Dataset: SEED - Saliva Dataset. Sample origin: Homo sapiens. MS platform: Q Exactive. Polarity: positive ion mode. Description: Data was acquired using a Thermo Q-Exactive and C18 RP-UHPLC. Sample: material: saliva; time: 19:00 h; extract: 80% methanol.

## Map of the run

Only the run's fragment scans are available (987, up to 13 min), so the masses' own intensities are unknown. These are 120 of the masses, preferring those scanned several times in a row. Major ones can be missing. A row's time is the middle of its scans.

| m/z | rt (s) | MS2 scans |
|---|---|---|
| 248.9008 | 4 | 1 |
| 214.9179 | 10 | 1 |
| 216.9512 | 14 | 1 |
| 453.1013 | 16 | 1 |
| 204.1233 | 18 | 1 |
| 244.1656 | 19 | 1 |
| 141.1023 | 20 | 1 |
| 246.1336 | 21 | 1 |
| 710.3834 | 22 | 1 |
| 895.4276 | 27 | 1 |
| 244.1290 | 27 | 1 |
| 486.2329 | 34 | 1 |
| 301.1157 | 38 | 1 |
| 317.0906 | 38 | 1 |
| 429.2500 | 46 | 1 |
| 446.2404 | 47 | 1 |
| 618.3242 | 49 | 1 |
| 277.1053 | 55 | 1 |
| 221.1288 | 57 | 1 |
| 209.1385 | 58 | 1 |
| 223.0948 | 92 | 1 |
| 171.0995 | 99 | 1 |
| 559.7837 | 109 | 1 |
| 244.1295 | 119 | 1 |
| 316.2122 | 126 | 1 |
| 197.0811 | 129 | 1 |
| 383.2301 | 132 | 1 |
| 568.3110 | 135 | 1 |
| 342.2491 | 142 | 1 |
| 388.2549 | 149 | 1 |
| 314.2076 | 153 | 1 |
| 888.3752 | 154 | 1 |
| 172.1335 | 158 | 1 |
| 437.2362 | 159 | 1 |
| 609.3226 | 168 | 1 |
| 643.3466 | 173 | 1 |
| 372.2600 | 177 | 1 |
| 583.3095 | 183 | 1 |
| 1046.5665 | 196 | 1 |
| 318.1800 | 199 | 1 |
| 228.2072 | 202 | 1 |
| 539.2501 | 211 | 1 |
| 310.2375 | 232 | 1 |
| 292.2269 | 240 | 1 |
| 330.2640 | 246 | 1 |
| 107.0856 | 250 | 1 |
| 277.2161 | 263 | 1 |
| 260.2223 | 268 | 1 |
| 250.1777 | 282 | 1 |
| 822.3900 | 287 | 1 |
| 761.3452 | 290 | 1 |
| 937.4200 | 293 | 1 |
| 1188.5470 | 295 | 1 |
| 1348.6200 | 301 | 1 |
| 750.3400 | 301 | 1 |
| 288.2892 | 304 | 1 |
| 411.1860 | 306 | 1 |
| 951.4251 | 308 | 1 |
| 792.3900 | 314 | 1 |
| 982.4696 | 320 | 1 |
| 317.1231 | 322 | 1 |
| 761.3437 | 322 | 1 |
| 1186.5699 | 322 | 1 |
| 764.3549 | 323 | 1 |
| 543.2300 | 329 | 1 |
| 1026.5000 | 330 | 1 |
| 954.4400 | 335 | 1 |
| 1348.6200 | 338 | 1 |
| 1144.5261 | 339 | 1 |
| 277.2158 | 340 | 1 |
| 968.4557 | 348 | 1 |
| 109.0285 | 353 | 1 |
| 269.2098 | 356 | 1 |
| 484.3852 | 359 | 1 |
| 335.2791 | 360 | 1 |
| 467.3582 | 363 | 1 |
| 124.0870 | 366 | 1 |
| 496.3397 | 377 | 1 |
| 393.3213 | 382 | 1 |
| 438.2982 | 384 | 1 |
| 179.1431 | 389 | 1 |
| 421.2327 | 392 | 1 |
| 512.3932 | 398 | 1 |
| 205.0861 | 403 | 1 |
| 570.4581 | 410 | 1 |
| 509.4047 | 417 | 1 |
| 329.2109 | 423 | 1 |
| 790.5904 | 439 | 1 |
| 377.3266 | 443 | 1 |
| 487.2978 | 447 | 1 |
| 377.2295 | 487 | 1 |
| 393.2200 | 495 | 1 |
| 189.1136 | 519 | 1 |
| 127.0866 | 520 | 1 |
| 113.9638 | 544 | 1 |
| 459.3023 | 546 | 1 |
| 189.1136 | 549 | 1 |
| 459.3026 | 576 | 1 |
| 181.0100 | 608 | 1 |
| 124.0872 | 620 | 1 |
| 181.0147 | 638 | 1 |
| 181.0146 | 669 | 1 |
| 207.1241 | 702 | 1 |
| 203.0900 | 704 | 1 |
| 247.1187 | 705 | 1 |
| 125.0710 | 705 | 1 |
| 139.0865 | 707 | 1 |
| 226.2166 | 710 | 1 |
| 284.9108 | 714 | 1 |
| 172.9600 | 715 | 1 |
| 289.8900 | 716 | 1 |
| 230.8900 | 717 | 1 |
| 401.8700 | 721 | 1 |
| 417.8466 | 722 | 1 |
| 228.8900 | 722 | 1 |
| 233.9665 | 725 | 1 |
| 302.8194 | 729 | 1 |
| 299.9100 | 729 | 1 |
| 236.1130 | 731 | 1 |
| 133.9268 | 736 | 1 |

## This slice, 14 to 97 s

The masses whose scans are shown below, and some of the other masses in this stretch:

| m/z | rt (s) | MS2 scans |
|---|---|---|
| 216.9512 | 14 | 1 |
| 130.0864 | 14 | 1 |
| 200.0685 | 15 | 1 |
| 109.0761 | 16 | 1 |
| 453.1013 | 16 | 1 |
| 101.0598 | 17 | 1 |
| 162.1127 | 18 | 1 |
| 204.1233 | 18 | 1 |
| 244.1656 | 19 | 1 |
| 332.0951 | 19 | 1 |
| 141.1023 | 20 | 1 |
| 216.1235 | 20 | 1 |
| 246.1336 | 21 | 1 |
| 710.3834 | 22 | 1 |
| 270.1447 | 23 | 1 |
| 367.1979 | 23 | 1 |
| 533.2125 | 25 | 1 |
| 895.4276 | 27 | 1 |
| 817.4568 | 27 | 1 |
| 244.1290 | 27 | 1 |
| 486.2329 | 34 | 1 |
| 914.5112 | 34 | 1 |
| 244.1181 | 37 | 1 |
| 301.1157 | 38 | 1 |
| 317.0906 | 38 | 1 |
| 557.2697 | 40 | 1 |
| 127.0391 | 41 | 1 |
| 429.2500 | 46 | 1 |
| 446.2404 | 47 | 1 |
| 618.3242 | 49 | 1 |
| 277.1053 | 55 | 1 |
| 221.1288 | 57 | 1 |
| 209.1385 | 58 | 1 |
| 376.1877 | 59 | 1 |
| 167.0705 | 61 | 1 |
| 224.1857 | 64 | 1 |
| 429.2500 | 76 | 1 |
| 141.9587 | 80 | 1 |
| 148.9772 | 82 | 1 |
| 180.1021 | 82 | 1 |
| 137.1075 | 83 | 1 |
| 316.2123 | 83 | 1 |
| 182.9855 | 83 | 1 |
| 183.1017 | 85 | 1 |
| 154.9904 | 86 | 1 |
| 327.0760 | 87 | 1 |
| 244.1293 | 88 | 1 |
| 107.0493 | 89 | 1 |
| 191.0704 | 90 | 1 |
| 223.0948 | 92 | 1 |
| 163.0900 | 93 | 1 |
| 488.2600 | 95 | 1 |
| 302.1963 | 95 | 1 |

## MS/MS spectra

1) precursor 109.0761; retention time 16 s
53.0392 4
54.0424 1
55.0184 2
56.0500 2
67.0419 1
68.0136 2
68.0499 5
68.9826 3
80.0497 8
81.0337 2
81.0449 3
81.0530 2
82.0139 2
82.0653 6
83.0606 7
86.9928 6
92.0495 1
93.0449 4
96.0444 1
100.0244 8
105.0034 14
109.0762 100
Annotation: Precursor loses HCN to 82.0653, C2H4 to 81.0449. Peaks explained: 83.0606 C4H7N2+, 82.0653 C5H8N+, 80.0497 C5H6N+. The ion is C6H9N2+.

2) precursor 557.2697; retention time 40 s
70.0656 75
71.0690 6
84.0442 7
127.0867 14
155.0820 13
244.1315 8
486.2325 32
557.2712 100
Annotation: Ion C25H38N6NaO7+, likely [M+Na]+ of C25H38N6O7; structure open. This ion alone may not settle the call. Confidence 0.86.

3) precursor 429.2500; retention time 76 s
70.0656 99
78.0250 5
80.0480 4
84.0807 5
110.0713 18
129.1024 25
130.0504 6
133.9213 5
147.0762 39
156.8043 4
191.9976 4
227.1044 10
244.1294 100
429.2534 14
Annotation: Fragments with one fitting formula: 147.0762 C5H11N2O3+, 130.0504 C5H8NO3+, 129.1024 C6H13N2O+, 110.0713 C5H8N3+, 70.0656 C4H8N+. Commonly read as 110.0713 (histidine immonium), 70.0656 (proline immonium), though other structures fit. Formula candidates: C23H33N4O4+ 0.40.

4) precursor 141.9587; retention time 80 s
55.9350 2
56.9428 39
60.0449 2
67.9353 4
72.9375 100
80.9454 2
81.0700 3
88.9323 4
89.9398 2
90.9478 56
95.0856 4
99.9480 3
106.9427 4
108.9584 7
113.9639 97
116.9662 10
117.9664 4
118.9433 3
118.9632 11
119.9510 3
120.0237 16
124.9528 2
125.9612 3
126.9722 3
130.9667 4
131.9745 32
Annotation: Likely inorganic or metal-containing ion. Confidence 0.80.

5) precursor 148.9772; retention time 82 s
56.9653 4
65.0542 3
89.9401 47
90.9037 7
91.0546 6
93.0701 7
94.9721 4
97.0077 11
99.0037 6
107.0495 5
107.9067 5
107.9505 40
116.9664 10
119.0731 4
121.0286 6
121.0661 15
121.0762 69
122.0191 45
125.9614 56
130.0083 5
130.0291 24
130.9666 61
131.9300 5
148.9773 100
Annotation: Probably not a sample metabolite as such: iron adduct ion, FeC2H7NO3+. Confidence 0.97.

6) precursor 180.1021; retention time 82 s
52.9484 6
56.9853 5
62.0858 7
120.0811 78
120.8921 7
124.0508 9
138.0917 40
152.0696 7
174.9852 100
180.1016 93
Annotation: Precursor loses C2H2O to 138.0917, C2H4O2 to 120.0811. Assigned product ions: 138.0917 C8H12NO+, 120.0811 C8H10N+. Ion C10H14NO2+, likely [M+H]+ of C10H13NO2; structure open. Confidence 0.92.
Possible structures for C10H13NO2 [M+H]+ (probability):
  2-(6-methyl-3-pyridinyl)ethyl acetate, CC(=O)OCCc1ccc(C)nc1: 20%
  methyl 6-ethyl-3-methylpyridine-2-carboxylate, CCc1ccc(C)c(C(=O)OC)n1: 5%
  2-(2H-azepin-5-yl)ethyl acetate, CC(=O)OCCC1=CC=NCC=C1: 5%
  none of these: 70%

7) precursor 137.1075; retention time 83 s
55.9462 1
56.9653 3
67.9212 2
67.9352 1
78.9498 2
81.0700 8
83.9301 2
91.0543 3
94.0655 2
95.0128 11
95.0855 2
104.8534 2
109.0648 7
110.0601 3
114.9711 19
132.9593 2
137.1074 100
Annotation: Ion formula probably C8H13N2+. Possibly formed in the source.

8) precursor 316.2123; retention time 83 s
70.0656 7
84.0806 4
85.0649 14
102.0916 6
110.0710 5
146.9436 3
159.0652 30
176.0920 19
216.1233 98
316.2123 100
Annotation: Fragments: 216.1233 C10H18NO4+, 159.0652 C7H11O4+. [M+H]+ of C16H29NO5; best candidate, uncertain: COC(=O)CCC(=O)OCCN1C(C)(C)CC(O)CC1(C)C. Confidence 0.64.
Possible structures for C16H29NO5 [M+H]+ (probability):
  COC(=O)CCC(=O)OCCN1C(C)(C)CC(O)CC1(C)C: 64%
  C=C(CC(=O)OC)OOCCN1C(C)(C)CC(O)CC1(C)C: 6%
  COC(=O)CCC(=O)OCCN1C(C)(C)CCC(O)C1(C)C: 3%
  none of these: 27%

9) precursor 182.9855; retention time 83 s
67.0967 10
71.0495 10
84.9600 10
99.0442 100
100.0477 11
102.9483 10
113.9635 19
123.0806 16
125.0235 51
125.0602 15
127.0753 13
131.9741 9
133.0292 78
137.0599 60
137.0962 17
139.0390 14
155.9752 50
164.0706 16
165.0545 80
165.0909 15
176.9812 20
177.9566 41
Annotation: Probably not a sample metabolite as such: iron adduct ion, FeC5H7N2O2+. A better scan would help confirm this. Confidence 0.92.

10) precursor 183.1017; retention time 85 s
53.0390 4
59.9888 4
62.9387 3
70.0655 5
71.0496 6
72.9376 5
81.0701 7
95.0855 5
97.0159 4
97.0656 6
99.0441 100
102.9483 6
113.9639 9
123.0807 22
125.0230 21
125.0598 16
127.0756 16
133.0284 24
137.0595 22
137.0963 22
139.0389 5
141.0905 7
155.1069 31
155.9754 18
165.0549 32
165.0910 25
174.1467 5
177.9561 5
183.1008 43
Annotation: Precursor loses H2O to 165.0910, CO to 155.1069, CH2O2 to 137.0963, C2H6O to 137.0595. Ion C10H15O3+, likely [M+H]+ of C10H14O3; structure open. Confidence 0.84.

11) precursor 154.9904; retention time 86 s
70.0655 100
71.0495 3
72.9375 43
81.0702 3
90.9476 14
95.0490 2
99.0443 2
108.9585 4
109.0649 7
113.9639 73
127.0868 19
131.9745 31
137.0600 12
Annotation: Probably not a sample metabolite as such: iron adduct ion, FeC4H7N2O+. Confidence 0.95.

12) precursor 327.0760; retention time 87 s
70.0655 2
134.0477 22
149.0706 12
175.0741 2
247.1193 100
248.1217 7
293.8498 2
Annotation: Precursor loses SO3 to 247.1193. Ion formula probably C12H15N4O5S+. Confidence 0.68.

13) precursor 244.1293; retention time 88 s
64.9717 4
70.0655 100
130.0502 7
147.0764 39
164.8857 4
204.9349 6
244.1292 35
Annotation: Peaks explained: 147.0764 C5H11N2O3+, 130.0502 C5H8NO3+, 70.0655 C4H8N+. Likely Pro-Gln, NC(=O)CCC(NC(=O)C1CCCN1)C(=O)O or a close isomer (C10H17N3O4, [M+H]+). Confidence 0.82. Class: Carboxylic acids and derivatives.

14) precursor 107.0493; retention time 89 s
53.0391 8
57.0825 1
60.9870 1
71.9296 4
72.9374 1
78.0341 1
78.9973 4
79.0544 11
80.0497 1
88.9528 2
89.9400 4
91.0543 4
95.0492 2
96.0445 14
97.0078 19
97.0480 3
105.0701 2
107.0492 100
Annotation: Precursor loses CO to 79.0544. Fragments: 79.0544 C6H7+, 53.0391 C4H5+. The ion is C7H7O+.

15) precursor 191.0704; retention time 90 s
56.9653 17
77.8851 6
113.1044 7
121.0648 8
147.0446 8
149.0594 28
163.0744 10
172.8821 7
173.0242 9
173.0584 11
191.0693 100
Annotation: Precursor loses C2H2O to 149.0594. Fragment formulas: 149.0594 C9H9O2+, 147.0446 C9H7O2+, 121.0648 C8H9O+. Ion formula probably C11H11O3+.

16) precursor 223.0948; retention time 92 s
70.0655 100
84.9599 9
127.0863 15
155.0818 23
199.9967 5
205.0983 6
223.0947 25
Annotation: Fragments with one fitting formula: 155.0818 C7H11N2O2+, 70.0655 C4H8N+. Commonly read as 70.0655 (proline immonium), though other structures fit. Formula candidates: C8H11N6O2+ 0.13.

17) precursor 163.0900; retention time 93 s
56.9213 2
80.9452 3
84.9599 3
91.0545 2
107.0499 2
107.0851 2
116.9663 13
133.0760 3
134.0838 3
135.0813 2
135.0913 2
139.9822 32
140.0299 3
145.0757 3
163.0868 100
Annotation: Unknown.

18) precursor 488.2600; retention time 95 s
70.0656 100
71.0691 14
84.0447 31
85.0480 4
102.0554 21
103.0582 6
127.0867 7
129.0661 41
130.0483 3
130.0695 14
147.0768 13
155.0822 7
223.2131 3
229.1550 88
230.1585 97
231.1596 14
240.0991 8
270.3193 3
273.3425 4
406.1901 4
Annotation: Fragments with one fitting formula: 147.0768 C5H11N2O3+, 129.0661 C5H9N2O2+, 102.0554 C4H8NO2+, 84.0447 C4H6NO+, 70.0656 C4H8N+. Commonly read as 84.0447 (glutamate or glutamine fragment), 70.0656 (proline immonium), though other structures fit.

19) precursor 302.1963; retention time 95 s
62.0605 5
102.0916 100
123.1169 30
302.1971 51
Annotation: Tentatively CC1(C)CC(OC(=O)CCC(=O)O)CC(C)(C)N1CCO or a related isomer (C15H27NO5, [M+H]+). Confidence 0.52.
Possible structures for C15H27NO5 [M+H]+ (probability):
  CC1(C)CC(OC(=O)CCC(=O)O)CC(C)(C)N1CCO: 41%
  none of these: 59%

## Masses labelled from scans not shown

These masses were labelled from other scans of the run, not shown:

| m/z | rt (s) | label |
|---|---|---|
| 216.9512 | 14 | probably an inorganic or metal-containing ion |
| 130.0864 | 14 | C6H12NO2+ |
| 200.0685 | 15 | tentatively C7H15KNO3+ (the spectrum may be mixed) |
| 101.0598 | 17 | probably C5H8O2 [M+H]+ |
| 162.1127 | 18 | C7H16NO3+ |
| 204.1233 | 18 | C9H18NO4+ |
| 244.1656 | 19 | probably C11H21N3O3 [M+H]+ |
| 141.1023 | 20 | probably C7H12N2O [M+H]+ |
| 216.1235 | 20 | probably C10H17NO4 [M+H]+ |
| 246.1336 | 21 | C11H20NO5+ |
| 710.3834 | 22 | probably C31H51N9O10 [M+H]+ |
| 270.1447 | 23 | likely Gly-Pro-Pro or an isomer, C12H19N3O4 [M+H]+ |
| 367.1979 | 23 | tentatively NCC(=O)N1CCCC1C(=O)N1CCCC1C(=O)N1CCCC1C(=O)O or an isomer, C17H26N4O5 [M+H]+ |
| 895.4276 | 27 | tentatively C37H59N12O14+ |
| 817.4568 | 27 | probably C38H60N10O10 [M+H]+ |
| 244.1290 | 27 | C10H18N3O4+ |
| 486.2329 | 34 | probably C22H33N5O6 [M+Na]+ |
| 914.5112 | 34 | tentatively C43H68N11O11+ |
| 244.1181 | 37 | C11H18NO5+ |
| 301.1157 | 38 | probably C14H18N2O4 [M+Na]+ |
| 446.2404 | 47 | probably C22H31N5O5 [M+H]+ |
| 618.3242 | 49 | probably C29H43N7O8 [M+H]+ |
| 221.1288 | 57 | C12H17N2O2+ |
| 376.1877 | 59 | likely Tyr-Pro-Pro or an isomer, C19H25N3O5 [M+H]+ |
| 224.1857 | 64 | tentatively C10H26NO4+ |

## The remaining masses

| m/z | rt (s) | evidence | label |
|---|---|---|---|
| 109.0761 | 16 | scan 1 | probably C6H9N2+ |
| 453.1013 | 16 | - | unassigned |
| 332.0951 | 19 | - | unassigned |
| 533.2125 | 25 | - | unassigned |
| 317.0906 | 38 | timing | probably [M+K]+ of the molecule that gives 301.1157 (C14H18N2O4) |
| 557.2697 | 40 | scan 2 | probably C25H38N6O7 [M+Na]+ |
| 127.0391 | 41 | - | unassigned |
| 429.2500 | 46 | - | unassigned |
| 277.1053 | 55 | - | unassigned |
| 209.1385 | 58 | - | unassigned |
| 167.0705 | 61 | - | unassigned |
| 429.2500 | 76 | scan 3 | unassigned |
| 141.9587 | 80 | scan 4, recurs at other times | probably an inorganic or metal-containing ion (perhaps background, or a peak's tail) |
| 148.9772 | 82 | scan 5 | probably an iron adduct ion |
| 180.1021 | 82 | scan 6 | probably C10H13NO2 [M+H]+ |
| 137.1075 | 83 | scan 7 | tentatively C8H13N2+ |
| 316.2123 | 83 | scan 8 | tentatively COC(=O)CCC(=O)OCCN1C(C)(C)CC(O)CC1(C)C, C16H29NO5 [M+H]+, usually a lab contaminant |
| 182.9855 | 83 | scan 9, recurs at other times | probably an iron adduct ion (perhaps background, or a peak's tail) |
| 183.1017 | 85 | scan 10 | probably C10H14O3 [M+H]+ |
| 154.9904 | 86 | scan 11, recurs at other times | probably an iron adduct ion (perhaps background, or a peak's tail) |
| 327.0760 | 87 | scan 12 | tentatively C12H15N4O5S+ |
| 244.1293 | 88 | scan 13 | likely Pro-Gln or an isomer, C10H17N3O4 [M+H]+ |
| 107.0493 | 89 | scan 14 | probably C7H7O+ |
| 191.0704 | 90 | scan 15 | tentatively C11H11O3+ |
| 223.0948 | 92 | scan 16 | unassigned |
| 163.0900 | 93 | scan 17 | unassigned |
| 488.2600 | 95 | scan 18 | unassigned |
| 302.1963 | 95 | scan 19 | tentatively CC1(C)CC(OC(=O)CCC(=O)O)CC(C)(C)N1CCO or an isomer, C15H27NO5 [M+H]+, usually a lab contaminant |

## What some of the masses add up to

- At 38 s, 2 masses probably come from one molecule, C14H18N2O4: 301.1157 [M+Na]+ and 317.0906 [M+K]+.